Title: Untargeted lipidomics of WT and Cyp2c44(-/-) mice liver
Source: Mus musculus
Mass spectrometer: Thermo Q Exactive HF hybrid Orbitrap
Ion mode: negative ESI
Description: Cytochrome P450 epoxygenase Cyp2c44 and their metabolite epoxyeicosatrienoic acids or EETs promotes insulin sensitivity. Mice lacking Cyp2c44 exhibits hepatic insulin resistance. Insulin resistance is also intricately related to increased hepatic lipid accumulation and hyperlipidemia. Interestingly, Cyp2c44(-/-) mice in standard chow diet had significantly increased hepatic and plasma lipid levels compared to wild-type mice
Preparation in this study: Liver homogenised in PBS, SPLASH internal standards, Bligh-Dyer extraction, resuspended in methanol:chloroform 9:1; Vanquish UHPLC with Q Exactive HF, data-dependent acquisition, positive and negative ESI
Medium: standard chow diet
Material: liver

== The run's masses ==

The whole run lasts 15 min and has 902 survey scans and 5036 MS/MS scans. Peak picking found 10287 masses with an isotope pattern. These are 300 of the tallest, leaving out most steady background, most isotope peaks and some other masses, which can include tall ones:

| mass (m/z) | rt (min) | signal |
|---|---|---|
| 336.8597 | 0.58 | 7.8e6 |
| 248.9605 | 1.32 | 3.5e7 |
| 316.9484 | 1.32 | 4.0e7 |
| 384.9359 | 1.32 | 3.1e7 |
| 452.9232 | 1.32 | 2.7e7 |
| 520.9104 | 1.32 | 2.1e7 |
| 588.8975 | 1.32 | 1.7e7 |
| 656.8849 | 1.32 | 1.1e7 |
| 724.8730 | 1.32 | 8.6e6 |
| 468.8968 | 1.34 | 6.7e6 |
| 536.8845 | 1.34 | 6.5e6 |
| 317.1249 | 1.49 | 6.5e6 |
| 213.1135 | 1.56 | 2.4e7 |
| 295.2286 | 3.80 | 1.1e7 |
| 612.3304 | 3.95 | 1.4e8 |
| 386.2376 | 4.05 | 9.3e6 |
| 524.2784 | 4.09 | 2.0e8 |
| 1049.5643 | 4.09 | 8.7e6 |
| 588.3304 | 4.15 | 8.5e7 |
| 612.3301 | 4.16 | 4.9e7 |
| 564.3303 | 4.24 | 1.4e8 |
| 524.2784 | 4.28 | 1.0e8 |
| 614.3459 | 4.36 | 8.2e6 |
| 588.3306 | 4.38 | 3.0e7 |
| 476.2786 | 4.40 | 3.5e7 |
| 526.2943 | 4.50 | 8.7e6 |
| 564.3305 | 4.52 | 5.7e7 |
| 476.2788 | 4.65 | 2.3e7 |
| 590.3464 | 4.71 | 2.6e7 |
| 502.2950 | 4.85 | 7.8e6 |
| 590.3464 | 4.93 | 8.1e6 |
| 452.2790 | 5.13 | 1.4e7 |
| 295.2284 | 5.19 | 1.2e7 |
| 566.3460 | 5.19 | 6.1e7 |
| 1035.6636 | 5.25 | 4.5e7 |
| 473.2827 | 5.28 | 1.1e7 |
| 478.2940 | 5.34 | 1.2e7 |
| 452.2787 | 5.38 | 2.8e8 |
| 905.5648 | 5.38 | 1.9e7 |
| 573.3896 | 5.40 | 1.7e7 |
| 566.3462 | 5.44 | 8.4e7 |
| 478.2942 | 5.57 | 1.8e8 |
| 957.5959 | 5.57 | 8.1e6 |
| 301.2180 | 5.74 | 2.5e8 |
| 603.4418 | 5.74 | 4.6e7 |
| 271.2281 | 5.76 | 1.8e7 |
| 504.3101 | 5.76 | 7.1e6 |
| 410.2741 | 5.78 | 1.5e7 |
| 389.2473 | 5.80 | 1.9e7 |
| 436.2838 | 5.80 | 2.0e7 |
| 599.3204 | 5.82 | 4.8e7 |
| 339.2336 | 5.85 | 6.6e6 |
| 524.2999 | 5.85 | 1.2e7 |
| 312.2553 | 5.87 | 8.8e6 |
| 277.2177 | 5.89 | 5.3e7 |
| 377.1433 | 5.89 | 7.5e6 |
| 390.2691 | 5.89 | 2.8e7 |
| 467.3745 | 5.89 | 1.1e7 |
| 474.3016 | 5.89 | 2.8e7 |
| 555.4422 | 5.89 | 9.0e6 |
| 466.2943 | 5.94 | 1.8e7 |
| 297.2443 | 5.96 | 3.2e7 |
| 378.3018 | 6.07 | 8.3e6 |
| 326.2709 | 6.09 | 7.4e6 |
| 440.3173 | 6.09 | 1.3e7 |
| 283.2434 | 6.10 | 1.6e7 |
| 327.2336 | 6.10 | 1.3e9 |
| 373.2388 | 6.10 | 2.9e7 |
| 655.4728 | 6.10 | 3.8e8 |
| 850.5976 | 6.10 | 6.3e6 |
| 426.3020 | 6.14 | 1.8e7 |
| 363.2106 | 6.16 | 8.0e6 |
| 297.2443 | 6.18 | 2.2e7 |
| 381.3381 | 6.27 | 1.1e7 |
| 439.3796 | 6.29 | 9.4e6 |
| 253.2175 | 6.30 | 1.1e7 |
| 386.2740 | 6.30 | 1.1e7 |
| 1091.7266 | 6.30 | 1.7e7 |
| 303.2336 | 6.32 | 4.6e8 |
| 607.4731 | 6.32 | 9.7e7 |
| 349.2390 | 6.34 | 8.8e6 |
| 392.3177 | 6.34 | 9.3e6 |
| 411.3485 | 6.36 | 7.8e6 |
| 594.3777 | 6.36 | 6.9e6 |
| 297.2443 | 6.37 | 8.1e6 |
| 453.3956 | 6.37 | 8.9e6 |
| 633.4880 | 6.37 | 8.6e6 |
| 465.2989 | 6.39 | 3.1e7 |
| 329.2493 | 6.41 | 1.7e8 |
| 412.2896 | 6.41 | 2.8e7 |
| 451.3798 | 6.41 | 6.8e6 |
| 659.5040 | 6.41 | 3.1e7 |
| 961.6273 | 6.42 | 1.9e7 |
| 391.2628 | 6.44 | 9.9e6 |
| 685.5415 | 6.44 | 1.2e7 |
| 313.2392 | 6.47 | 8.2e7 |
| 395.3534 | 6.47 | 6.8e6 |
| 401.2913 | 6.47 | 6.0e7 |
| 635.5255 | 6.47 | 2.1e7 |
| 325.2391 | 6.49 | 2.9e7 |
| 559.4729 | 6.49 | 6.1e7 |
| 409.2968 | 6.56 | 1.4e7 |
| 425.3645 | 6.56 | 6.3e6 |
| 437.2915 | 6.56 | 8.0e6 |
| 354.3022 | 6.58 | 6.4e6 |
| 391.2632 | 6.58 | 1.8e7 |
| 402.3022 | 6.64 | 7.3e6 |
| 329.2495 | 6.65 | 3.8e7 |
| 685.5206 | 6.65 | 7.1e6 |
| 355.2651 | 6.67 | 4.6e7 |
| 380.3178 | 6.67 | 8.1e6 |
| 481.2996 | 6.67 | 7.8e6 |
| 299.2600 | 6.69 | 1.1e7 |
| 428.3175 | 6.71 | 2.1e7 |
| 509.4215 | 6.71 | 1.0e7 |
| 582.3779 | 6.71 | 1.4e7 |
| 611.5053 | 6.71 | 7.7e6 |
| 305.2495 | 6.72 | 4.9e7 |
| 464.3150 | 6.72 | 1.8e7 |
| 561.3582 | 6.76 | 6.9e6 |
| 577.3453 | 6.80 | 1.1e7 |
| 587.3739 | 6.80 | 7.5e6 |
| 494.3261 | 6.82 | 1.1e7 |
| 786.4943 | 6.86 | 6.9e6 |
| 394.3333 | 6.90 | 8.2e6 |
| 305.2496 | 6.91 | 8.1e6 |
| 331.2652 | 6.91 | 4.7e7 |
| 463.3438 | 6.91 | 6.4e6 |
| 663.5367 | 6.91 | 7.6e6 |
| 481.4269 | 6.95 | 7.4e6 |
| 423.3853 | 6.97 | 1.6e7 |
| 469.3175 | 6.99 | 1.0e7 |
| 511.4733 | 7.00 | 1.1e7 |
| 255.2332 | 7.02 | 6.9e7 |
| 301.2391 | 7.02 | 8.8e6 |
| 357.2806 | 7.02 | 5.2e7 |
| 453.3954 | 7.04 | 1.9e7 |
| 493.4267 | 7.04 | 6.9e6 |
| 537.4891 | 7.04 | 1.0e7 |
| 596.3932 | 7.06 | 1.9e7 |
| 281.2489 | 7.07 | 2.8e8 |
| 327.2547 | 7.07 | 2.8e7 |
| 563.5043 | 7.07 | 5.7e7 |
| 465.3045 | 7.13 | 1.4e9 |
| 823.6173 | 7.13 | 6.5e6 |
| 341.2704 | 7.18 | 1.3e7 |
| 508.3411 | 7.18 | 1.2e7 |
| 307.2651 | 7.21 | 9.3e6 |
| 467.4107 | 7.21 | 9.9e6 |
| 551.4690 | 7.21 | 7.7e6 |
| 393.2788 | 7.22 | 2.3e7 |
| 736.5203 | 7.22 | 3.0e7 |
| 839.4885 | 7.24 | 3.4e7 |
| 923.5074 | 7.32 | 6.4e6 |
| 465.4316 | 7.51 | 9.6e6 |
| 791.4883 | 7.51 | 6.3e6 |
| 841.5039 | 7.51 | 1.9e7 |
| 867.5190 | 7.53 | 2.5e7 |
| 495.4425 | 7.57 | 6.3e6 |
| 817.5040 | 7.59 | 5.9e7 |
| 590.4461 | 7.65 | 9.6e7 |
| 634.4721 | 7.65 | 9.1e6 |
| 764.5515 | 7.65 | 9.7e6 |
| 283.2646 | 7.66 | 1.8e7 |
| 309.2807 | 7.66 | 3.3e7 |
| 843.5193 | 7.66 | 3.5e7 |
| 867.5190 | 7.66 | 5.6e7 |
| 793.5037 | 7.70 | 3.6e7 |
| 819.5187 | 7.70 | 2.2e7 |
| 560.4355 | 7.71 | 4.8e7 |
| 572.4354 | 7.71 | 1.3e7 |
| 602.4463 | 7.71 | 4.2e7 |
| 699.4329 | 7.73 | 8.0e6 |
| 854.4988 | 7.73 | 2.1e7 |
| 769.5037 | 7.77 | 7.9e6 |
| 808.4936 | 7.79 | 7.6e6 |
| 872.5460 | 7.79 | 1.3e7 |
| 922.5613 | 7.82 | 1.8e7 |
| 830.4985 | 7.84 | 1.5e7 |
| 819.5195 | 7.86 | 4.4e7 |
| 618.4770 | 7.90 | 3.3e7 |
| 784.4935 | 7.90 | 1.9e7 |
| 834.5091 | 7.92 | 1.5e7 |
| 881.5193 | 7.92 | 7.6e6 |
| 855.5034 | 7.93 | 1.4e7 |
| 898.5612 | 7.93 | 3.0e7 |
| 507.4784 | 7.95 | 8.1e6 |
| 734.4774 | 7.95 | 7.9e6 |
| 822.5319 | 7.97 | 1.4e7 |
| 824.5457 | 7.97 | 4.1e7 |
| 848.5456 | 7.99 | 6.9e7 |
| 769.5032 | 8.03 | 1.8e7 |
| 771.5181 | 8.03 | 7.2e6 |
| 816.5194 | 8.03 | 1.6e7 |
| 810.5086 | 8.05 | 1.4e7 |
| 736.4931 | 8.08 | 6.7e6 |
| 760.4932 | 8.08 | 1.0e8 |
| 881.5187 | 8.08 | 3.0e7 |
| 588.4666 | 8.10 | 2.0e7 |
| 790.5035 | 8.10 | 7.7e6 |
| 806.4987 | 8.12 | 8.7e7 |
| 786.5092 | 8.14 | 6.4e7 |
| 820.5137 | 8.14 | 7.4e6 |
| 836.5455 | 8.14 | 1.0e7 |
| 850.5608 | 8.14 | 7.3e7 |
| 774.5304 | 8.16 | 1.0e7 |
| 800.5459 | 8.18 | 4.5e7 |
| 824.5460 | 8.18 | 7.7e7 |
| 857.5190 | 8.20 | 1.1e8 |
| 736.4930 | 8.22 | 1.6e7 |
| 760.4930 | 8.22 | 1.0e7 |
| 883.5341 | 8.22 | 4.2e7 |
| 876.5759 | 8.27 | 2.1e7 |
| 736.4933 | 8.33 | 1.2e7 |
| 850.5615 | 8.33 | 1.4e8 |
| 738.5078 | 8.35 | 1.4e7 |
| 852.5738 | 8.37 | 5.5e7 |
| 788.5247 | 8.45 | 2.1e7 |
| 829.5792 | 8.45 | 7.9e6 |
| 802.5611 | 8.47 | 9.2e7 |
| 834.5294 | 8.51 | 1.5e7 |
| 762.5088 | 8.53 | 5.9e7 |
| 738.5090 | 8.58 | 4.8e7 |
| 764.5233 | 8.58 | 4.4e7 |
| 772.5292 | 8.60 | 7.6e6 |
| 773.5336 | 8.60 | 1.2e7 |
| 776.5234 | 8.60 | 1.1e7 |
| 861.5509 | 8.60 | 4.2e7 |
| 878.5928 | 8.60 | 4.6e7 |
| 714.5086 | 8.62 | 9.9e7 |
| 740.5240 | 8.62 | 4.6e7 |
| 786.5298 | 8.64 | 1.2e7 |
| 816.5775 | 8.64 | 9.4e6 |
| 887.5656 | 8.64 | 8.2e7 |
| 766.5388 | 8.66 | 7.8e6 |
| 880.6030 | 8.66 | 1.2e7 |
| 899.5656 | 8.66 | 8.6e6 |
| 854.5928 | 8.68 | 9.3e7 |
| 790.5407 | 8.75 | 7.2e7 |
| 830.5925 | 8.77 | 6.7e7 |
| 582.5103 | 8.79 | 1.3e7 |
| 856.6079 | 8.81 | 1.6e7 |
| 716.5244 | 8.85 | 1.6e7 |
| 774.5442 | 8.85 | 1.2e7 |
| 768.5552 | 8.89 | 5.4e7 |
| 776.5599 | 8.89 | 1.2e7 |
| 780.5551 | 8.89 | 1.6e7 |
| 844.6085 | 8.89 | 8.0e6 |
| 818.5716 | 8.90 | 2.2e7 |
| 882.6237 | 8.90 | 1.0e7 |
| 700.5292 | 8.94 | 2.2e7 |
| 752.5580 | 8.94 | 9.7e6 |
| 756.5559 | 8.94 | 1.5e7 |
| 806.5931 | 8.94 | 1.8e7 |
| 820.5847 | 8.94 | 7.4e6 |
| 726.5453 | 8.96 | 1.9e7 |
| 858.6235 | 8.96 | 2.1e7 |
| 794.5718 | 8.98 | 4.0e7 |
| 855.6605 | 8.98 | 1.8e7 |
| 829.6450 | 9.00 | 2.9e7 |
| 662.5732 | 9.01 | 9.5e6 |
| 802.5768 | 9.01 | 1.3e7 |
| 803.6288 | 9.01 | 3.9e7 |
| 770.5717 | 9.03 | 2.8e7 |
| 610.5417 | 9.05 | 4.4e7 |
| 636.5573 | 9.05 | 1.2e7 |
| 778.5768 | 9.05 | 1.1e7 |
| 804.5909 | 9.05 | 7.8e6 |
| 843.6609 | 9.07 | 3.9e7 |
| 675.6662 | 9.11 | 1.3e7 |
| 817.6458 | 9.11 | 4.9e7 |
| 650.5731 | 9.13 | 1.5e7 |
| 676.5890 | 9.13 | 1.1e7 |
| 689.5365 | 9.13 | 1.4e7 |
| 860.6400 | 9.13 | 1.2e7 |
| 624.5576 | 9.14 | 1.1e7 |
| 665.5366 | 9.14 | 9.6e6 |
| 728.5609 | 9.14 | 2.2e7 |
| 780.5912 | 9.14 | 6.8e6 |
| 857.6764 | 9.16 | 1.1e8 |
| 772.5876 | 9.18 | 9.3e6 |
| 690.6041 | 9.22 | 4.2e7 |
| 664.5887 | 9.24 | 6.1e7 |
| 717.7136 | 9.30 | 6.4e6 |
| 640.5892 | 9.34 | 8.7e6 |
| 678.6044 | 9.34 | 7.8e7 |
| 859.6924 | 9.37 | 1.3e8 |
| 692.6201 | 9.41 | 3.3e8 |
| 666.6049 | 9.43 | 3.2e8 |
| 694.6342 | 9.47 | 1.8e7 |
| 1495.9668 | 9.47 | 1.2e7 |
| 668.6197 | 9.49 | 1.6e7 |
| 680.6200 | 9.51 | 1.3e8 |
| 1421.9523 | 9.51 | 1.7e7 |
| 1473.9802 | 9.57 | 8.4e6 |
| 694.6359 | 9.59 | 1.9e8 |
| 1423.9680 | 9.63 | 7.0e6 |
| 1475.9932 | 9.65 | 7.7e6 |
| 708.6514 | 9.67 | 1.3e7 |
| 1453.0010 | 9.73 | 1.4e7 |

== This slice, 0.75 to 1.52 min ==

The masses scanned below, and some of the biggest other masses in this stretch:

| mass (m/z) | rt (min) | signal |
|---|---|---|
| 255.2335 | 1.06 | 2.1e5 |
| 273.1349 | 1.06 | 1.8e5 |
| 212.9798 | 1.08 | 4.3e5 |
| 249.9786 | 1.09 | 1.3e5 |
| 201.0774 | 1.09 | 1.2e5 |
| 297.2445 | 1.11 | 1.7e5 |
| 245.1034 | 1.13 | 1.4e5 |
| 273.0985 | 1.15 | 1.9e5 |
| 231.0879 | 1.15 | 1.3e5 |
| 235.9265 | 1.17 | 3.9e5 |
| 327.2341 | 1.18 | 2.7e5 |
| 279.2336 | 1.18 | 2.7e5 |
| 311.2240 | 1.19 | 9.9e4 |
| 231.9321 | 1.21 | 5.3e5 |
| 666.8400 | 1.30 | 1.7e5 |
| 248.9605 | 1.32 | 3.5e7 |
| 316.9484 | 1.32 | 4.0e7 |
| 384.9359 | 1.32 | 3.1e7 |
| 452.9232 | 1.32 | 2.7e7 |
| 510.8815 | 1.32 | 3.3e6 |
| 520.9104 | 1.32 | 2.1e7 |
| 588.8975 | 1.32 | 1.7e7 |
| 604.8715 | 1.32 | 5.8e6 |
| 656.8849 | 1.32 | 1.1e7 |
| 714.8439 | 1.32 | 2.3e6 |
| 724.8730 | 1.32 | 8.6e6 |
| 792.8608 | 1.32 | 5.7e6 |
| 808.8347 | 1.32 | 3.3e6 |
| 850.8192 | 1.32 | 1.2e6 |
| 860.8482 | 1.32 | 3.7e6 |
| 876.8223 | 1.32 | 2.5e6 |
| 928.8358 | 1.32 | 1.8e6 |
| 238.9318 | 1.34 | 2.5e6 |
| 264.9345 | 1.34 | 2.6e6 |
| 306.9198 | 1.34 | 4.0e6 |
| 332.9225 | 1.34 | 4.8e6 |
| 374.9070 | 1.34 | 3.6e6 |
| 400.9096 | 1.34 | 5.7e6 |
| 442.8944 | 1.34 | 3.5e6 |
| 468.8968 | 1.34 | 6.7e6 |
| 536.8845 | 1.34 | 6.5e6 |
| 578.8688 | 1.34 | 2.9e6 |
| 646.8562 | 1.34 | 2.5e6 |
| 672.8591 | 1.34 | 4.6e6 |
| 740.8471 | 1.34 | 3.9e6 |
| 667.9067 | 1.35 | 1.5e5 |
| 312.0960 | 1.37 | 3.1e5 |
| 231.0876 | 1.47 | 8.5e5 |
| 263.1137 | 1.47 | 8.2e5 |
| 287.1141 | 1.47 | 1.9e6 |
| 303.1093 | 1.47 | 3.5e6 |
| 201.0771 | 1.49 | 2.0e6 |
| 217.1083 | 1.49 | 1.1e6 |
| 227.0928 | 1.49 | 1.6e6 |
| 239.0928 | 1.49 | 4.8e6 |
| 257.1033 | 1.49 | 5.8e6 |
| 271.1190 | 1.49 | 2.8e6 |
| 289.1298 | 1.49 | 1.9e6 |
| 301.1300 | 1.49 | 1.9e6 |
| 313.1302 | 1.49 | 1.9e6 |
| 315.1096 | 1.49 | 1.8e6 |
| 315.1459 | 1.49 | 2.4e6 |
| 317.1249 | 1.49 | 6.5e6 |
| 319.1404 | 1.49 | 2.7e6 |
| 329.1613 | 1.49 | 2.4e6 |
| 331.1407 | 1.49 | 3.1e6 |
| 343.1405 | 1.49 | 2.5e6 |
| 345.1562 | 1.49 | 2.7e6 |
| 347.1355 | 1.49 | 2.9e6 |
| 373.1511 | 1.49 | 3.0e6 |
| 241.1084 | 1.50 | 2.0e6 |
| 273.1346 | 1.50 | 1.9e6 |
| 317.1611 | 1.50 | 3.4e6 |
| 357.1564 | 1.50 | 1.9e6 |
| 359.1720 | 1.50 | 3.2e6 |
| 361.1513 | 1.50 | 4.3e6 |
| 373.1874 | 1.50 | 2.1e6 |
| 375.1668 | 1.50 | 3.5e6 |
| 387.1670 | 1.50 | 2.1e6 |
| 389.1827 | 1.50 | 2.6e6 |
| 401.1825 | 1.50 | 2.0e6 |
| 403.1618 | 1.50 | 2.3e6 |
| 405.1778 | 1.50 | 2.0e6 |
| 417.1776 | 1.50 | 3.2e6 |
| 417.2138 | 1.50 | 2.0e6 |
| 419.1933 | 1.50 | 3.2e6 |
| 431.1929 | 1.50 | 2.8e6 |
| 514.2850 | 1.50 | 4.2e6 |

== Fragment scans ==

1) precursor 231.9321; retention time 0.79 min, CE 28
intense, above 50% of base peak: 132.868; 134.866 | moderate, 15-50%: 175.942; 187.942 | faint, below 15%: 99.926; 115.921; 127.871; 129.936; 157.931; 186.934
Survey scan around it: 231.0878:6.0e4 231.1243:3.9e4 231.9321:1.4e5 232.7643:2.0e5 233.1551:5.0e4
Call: Reads as inorganic or metal-containing ion. Estimated probability 0.80.

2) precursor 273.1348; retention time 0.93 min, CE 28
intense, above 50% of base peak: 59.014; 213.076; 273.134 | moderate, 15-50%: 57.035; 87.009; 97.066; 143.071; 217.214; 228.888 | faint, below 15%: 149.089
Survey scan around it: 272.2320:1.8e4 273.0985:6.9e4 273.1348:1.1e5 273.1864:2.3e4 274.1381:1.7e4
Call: The ion is C13H21O6-. Estimated probability 1.00.
Assigned peaks: 57.035: C3H5O- | 59.014: C2H3O2- | 87.009: C3H3O3- (loss of C10H18O3) | 97.066: C6H9O- (loss of C7H12O5) | 143.071: C7H11O3- (loss of C6H10O3) | 213.076: C10H13O5- (loss of C3H8O) | 273.134: C13H21O6- precursor

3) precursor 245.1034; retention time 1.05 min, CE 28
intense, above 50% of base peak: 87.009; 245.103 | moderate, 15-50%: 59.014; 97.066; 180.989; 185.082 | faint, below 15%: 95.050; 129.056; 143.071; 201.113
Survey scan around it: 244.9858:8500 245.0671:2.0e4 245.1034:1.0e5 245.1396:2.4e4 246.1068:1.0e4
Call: The ion is C11H17O6-. Estimated probability 1.00.
Assigned peaks: 59.014: C2H3O2- (loss of C9H14O4) | 87.009: C3H3O3- (loss of C8H14O3) | 95.050: C6H7O- (loss of C5H10O5) | 97.066: C6H9O- (loss of C5H8O5) | 129.056: C6H9O3- (loss of C5H8O3) | 143.071: C7H11O3- (loss of C4H6O3) | 185.082: C9H13O4- (loss of C2H4O2) | 201.113: C10H17O4- (loss of CO2) | 245.103: C11H17O6- precursor

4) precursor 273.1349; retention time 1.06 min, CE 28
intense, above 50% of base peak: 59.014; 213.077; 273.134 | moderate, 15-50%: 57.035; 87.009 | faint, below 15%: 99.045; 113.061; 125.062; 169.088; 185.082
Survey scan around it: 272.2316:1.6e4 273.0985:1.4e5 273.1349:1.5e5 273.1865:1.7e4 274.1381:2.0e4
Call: The ion is C13H21O6-. Estimated probability 1.00.
Assigned peaks: 57.035: C3H5O- | 59.014: C2H3O2- | 87.009: C3H3O3- (loss of C10H18O3) | 99.045: C5H7O2- (loss of C8H14O4) | 113.061: C6H9O2- (loss of C7H12O4) | 125.062: C7H9O2- (loss of C6H12O4) | 169.088: C9H13O3- (loss of C4H8O3) | 185.082: C9H13O4- (loss of C4H8O2) | 213.077: C10H13O5- (loss of C3H8O) | 273.134: C13H21O6- precursor

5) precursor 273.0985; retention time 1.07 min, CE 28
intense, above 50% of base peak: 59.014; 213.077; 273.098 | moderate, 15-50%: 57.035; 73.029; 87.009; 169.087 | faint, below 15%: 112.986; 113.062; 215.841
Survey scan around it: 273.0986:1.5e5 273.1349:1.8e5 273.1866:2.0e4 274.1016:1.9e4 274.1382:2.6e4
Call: The ion is C12H17O7-. Estimated probability 0.99.
Assigned peaks: 57.035: C3H5O- | 59.014: C2H3O2- | 73.029: C3H5O2- | 87.009: C3H3O3- (loss of C9H14O4) | 113.062: C6H9O2- (loss of C6H8O5) | 169.087: C9H13O3- (loss of C3H4O4) | 213.077: C10H13O5- (loss of C2H4O2) | 273.098: C12H17O7- precursor

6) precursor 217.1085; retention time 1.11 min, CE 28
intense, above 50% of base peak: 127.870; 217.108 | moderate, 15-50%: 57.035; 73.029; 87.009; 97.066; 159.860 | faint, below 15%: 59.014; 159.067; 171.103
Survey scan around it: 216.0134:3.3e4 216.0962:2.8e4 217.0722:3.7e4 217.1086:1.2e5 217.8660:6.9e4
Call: The ion is C10H17O5-.

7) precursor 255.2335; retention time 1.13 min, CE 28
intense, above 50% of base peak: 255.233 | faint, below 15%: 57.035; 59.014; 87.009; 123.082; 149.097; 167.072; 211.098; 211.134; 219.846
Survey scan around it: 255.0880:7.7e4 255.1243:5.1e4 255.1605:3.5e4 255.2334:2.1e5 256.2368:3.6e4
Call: C16H31O2-; most likely C16H32O2 as [M-H]-. No structure assigned. The spectrum may be mixed.

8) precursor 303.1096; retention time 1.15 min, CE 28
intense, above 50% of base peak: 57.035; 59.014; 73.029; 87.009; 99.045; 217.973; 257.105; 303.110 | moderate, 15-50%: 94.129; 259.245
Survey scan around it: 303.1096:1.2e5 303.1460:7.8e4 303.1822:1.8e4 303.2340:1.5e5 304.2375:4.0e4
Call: The ion is C13H19O8-. This ion alone may not settle the call. The spectrum may be mixed.

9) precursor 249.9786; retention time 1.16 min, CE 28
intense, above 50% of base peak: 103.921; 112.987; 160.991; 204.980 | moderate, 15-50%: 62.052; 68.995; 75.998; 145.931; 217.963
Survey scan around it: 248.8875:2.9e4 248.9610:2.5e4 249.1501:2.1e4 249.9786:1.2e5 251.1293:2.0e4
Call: Reads as inorganic or metal-containing ion. Estimated probability 0.80.

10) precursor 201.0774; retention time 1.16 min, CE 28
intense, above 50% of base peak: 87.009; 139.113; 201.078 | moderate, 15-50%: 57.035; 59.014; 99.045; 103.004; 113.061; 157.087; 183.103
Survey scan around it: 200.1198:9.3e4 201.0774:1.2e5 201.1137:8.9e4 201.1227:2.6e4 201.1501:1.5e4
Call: Best ion formula, uncertain: C9H13O5-. The call may need more than this one scan. Estimated probability 0.71. The spectrum may be mixed.
Assigned peaks: 57.035: C3H5O- (loss of C6H8O4) | 59.014: C2H3O2- (loss of C7H10O3) | 87.009: C3H3O3- (loss of C6H10O2) | 99.045: C5H7O2- (loss of C4H6O3) | 103.004: C3H3O4- (loss of C6H10O) | 113.061: C6H9O2- (loss of C3H4O3) | 157.087: C8H13O3- (loss of CO2) | 201.078: C9H13O5- precursor

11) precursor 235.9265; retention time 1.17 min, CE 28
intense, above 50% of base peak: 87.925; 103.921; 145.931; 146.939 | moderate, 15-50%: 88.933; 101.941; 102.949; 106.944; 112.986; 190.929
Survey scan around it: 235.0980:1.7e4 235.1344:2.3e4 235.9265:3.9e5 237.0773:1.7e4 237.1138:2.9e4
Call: Reads as inorganic or metal-containing ion. Estimated probability 0.80.

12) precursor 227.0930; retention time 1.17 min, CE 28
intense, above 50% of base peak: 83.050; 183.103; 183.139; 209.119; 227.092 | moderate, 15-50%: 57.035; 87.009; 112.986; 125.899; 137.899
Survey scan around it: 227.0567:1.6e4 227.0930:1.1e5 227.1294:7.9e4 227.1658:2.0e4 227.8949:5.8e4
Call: Best ion formula, uncertain: C11H15O5-. The spectrum may be mixed.

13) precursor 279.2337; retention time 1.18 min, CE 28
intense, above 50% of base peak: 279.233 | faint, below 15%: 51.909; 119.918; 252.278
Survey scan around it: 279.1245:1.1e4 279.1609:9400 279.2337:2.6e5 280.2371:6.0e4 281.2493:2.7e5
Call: Best ion formula, uncertain: C18H31O2-.

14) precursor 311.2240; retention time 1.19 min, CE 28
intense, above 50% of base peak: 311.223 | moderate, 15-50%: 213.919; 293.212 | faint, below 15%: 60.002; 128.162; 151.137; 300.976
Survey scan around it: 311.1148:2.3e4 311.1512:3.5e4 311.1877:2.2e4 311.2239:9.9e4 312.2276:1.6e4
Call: Best ion formula, uncertain: C18H31O4-. The spectrum may be mixed.

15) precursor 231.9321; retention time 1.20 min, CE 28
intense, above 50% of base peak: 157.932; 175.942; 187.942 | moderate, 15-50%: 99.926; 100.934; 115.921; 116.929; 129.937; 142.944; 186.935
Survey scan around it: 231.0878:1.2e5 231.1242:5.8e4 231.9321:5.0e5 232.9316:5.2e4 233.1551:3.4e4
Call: Reads as inorganic or metal-containing ion. Estimated probability 0.80.

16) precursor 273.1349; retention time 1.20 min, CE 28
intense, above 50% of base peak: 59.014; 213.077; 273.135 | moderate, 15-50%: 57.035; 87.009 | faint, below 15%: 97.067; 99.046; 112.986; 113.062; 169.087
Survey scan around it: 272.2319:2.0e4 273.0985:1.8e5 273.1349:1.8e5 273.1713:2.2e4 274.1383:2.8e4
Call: The ion is C13H21O6-. Estimated probability 1.00.
Assigned peaks: 57.035: C3H5O- | 59.014: C2H3O2- | 87.009: C3H3O3- (loss of C10H18O3) | 97.067: C6H9O- (loss of C7H12O5) | 99.046: C5H7O2- (loss of C8H14O4) | 113.062: C6H9O2- (loss of C7H12O4) | 169.087: C9H13O3- (loss of C4H8O3) | 213.077: C10H13O5- (loss of C3H8O) | 273.135: C13H21O6- precursor

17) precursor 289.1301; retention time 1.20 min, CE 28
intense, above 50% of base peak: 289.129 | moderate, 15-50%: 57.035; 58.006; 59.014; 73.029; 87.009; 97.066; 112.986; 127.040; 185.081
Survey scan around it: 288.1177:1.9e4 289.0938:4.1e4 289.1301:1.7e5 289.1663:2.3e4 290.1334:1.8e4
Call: Best ion formula, uncertain: C13H21O7-. Estimated probability 0.73.
Assigned peaks: 57.035: C3H5O- | 59.014: C2H3O2- | 73.029: C3H5O2- | 87.009: C3H3O3- | 97.066: C6H9O- (loss of C7H12O6) | 127.040: C6H7O3- (loss of C7H14O4) | 185.081: C9H13O4- (loss of C4H8O3) | 289.129: C13H21O7- precursor

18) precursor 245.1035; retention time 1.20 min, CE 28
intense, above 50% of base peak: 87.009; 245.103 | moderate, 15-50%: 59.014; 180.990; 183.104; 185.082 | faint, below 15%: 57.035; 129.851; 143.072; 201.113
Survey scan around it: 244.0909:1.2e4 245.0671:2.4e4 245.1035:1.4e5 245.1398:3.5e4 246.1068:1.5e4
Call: The ion is C11H17O6-. Estimated probability 1.00.
Assigned peaks: 57.035: C3H5O- (loss of C8H12O5) | 59.014: C2H3O2- (loss of C9H14O4) | 87.009: C3H3O3- (loss of C8H14O3) | 143.072: C7H11O3- (loss of C4H6O3) | 183.104: C10H15O3- (loss of CH2O3) | 185.082: C9H13O4- (loss of C2H4O2) | 201.113: C10H17O4- (loss of CO2) | 245.103: C11H17O6- precursor

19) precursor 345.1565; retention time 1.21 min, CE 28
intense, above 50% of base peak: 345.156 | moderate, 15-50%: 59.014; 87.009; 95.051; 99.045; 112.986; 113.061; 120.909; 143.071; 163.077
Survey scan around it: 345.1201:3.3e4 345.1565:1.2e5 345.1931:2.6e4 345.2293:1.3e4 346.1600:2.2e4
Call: Best ion formula, uncertain: C16H25O8-. Estimated probability 0.51.
Assigned peaks: 59.014: C2H3O2- | 87.009: C3H3O3- | 95.051: C6H7O- | 99.045: C5H7O2- | 113.061: C6H9O2- | 143.071: C7H11O3- | 163.077: C10H11O2- (loss of C6H14O6) | 345.156: C16H25O8- precursor

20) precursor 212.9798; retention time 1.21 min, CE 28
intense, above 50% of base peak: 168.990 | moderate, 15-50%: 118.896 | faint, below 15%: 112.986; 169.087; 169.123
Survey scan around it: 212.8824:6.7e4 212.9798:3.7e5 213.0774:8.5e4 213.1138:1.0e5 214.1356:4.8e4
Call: [M-H]- of C4HF7O2, probably PFBA, O=C(O)C(F)(F)C(F)(F)C(F)(F)F. Estimated probability 0.81. Likely class: Alkyl halides.
Ranked candidates for C4HF7O2 [M-H]-: 0.81 PFBA, O=C(O)C(F)(F)C(F)(F)C(F)(F)F | 0.08 2,3,3,3-tetrafluoro-2-(trifluoromethyl)propanoic acid, O=C(O)C(F)(C(F)(F)F)C(F)(F)F | 0.11 none of these
Assigned peaks: 112.986: C2F3O2- (loss of C2F4) | 168.990: C3F7- (loss of CO2)

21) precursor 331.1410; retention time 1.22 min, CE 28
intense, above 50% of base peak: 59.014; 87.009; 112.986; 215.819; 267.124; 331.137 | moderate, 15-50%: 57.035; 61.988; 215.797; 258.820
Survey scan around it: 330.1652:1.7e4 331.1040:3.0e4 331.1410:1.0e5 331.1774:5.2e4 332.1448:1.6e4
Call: Best ion formula, uncertain: C15H23O8-. This ion alone may not settle the call. The spectrum may be mixed.

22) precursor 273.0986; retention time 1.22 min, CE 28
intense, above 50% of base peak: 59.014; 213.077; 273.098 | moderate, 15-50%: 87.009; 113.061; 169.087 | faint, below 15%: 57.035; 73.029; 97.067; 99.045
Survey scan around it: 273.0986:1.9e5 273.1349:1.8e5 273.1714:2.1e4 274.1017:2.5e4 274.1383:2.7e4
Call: The ion is C12H17O7-. Estimated probability 0.99.
Assigned peaks: 57.035: C3H5O- | 59.014: C2H3O2- | 73.029: C3H5O2- | 87.009: C3H3O3- (loss of C9H14O4) | 97.067: C6H9O- (loss of C6H8O6) | 99.045: C5H7O2- (loss of C7H10O5) | 113.061: C6H9O2- (loss of C6H8O5) | 169.087: C9H13O3- (loss of C3H4O4) | 213.077: C10H13O5- (loss of C2H4O2) | 273.098: C12H17O7- precursor

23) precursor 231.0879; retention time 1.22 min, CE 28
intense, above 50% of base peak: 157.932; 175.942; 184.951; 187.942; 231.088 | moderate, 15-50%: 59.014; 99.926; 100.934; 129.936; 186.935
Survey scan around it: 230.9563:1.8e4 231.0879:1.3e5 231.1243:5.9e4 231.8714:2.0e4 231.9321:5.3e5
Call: Best ion formula, uncertain: C10H15O6-. This scan alone may not settle the call. Some main peaks are unassigned, so the spectrum may be mixed.

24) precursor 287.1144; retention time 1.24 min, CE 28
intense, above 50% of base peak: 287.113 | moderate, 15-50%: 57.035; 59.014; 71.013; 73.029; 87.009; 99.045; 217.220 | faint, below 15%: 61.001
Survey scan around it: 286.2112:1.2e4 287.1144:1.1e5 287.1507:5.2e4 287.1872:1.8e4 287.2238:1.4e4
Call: Best ion formula, uncertain: C13H19O7-. Estimated probability 0.64.
Assigned peaks: 57.035: C3H5O- | 59.014: C2H3O2- | 71.013: C3H3O2- | 73.029: C3H5O2- | 87.009: C3H3O3- | 99.045: C5H7O2- (loss of C8H12O5) | 287.113: C13H19O7- precursor

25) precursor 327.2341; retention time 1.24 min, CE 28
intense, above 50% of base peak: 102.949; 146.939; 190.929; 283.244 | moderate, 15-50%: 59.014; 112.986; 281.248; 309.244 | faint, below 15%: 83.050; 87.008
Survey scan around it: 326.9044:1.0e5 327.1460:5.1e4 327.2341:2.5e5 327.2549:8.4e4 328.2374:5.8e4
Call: Losses from the precursor: CO2 to 283.244. Small ions: 87.008 C3H3O3-, 59.014 C2H3O2-. The spectrum may be mixed.

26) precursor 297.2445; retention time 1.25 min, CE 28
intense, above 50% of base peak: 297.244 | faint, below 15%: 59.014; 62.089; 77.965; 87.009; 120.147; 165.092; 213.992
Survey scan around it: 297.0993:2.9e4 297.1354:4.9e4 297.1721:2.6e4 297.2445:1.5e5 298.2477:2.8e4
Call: The ion is C18H33O3-. This scan alone may not settle the call.

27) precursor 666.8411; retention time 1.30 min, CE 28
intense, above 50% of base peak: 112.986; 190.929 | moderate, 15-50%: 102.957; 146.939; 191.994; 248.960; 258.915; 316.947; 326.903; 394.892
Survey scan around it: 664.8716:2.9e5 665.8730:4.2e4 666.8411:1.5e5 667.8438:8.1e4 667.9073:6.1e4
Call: Reads as inorganic or metal-containing ion. Estimated probability 0.80.

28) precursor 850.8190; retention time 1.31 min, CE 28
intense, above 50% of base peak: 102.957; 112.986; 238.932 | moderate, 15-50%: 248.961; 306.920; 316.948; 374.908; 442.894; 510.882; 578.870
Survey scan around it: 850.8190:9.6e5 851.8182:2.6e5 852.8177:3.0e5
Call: Likely salt cluster ion: C12H12O24ClNa12-. Estimated probability 0.87.

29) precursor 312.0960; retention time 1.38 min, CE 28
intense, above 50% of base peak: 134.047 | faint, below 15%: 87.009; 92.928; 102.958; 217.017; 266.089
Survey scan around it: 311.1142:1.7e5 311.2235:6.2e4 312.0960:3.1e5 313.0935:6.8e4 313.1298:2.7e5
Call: The ion is C11H14N5O6-. Estimated probability 1.00. Likely class: Purine nucleosides.
Assigned peaks: 87.009: C3H3O3- | 134.047: C5H4N5- (loss of C6H10O6) | 266.089: C10H12N5O4- (loss of CH2O2)

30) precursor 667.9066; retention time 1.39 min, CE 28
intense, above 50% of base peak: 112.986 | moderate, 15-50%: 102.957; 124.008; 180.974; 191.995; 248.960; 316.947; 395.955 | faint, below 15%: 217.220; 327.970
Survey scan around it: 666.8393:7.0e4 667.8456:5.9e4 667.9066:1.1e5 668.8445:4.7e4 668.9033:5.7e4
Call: No confident match or formula.

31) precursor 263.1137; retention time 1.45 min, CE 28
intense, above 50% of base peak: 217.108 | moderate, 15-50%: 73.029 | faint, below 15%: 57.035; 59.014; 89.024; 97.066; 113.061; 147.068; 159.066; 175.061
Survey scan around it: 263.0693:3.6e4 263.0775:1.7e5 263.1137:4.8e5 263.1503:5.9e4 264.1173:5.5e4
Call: The ion is C11H19O7-. Estimated probability 1.00.
Assigned peaks: 57.035: C3H5O- | 59.014: C2H3O2- | 73.029: C3H5O2- (loss of C8H14O5) | 89.024: C3H5O3- (loss of C8H14O4) | 97.066: C6H9O- (loss of C5H10O6) | 113.061: C6H9O2- (loss of C5H10O5) | 159.066: C7H11O4- (loss of C4H8O3) | 175.061: C7H11O5- (loss of C4H8O2) | 217.108: C10H17O5- (loss of CH2O2)

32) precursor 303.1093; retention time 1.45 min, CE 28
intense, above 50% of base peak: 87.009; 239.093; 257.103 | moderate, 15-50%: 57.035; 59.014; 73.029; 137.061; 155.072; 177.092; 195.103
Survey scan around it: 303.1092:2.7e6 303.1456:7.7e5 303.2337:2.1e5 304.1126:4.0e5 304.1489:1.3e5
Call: The ion is C13H19O8-. Estimated probability 0.99.
Assigned peaks: 57.035: C3H5O- | 59.014: C2H3O2- | 73.029: C3H5O2- | 87.009: C3H3O3- | 137.061: C8H9O2- (loss of C5H10O6) | 155.072: C8H11O3- (loss of C5H8O5) | 177.092: C11H13O2- (loss of C2H6O6) | 195.103: C11H15O3- (loss of C2H4O5) | 239.093: C12H15O5- (loss of CH2O2 + H2O) | 257.103: C12H17O6- (loss of CH2O2)

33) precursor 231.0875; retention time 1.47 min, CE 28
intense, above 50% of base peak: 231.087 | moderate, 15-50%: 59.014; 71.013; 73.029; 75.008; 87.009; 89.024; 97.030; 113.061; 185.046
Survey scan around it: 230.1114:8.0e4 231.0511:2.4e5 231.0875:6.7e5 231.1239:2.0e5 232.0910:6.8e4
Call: The ion is C10H15O6-. Estimated probability 1.00.
Assigned peaks: 59.014: C2H3O2- (loss of C8H12O4) | 71.013: C3H3O2- (loss of C7H12O4) | 73.029: C3H5O2- (loss of C7H10O4) | 75.008: C2H3O3- (loss of C8H12O3) | 87.009: C3H3O3- (loss of C7H12O3) | 89.024: C3H5O3- (loss of C7H10O3) | 97.030: C5H5O2- (loss of C5H10O4) | 113.061: C6H9O2- (loss of C4H6O4) | 185.046: C8H9O5- (loss of C2H6O) | 231.087: C10H15O6- precursor

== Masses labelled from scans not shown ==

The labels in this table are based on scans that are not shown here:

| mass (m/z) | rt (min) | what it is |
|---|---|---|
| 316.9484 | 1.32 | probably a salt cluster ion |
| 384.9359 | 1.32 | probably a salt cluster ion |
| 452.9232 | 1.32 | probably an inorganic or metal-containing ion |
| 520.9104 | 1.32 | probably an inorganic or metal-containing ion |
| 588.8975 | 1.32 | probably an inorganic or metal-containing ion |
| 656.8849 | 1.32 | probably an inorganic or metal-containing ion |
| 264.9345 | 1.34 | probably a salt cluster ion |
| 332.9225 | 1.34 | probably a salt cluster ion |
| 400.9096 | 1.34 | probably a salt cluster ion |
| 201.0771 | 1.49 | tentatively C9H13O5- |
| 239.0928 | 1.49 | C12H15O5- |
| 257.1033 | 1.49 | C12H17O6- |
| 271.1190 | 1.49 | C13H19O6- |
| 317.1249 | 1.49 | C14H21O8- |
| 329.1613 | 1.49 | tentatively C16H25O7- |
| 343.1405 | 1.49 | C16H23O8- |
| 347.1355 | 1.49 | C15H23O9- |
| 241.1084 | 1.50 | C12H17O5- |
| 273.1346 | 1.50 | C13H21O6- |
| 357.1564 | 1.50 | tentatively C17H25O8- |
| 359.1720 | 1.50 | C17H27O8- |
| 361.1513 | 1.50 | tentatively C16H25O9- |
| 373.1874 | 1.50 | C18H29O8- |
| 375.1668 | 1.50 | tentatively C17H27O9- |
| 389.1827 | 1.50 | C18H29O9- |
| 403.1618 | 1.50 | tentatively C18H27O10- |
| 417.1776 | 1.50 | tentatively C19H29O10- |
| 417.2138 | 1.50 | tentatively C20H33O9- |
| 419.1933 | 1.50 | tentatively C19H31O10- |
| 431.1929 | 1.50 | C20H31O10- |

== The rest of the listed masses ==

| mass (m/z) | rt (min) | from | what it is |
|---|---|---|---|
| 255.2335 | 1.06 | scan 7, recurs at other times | probably C16H32O2 [M-H]- (the spectrum may be mixed) (perhaps background, or a peak's tail) |
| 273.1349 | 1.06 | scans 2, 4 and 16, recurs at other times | C13H21O6- (perhaps background, or a peak's tail) |
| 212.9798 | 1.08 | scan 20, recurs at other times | likely PFBA, C4HF7O2 [M-H]-, usually a lab contaminant (perhaps background, or a peak's tail) |
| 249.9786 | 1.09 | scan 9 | probably an inorganic or metal-containing ion |
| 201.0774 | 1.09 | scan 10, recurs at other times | tentatively C9H13O5- (the spectrum may be mixed) (perhaps background, or a peak's tail) |
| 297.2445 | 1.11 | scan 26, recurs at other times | probably C18H33O3- (perhaps background, or a peak's tail) |
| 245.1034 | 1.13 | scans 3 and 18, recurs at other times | C11H17O6- (perhaps background, or a peak's tail) |
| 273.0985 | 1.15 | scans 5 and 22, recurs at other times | C12H17O7- (perhaps background, or a peak's tail) |
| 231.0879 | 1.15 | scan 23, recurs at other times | tentatively C10H15O6- (the spectrum may be mixed) (perhaps background, or a peak's tail) |
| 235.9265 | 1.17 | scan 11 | probably an inorganic or metal-containing ion |
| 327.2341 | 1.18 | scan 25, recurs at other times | no label (perhaps background, or a peak's tail) |
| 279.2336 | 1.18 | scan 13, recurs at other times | tentatively C18H31O2- (perhaps background, or a peak's tail) |
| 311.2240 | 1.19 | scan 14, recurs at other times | tentatively C18H31O4- (the spectrum may be mixed) (perhaps background, or a peak's tail) |
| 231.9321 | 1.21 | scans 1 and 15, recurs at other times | probably an inorganic or metal-containing ion (perhaps background, or a peak's tail) |
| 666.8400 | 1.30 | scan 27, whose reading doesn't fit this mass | no label |
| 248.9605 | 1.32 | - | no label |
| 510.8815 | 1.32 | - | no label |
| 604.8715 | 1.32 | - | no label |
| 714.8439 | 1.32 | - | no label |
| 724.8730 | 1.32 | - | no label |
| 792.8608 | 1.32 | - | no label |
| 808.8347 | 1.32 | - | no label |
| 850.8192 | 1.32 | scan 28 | probably a salt cluster ion |
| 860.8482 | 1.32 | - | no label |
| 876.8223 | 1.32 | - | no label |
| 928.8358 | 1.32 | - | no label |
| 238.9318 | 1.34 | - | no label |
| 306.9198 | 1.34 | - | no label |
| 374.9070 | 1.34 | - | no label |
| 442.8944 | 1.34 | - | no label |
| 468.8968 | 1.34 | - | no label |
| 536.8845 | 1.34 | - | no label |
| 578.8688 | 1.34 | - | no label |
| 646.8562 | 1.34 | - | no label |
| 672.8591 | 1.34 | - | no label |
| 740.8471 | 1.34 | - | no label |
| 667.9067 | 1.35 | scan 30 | no label |
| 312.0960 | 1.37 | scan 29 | C11H14N5O6- |
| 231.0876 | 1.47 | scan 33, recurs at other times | C10H15O6- (perhaps background, or a peak's tail) |
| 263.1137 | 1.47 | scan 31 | C11H19O7- |
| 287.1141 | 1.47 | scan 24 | tentatively C13H19O7- |
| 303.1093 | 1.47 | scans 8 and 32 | probably C13H19O8- (the spectrum may be mixed) |
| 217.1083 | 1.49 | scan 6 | probably C10H17O5- |
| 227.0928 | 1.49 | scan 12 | tentatively C11H15O5- (the spectrum may be mixed) |
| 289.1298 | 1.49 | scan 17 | tentatively C13H21O7- |
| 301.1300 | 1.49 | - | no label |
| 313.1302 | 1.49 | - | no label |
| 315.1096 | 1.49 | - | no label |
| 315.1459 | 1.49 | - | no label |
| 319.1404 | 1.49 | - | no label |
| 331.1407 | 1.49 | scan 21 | tentatively C15H23O8- (the spectrum may be mixed) |
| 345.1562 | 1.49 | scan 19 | tentatively C16H25O8- |
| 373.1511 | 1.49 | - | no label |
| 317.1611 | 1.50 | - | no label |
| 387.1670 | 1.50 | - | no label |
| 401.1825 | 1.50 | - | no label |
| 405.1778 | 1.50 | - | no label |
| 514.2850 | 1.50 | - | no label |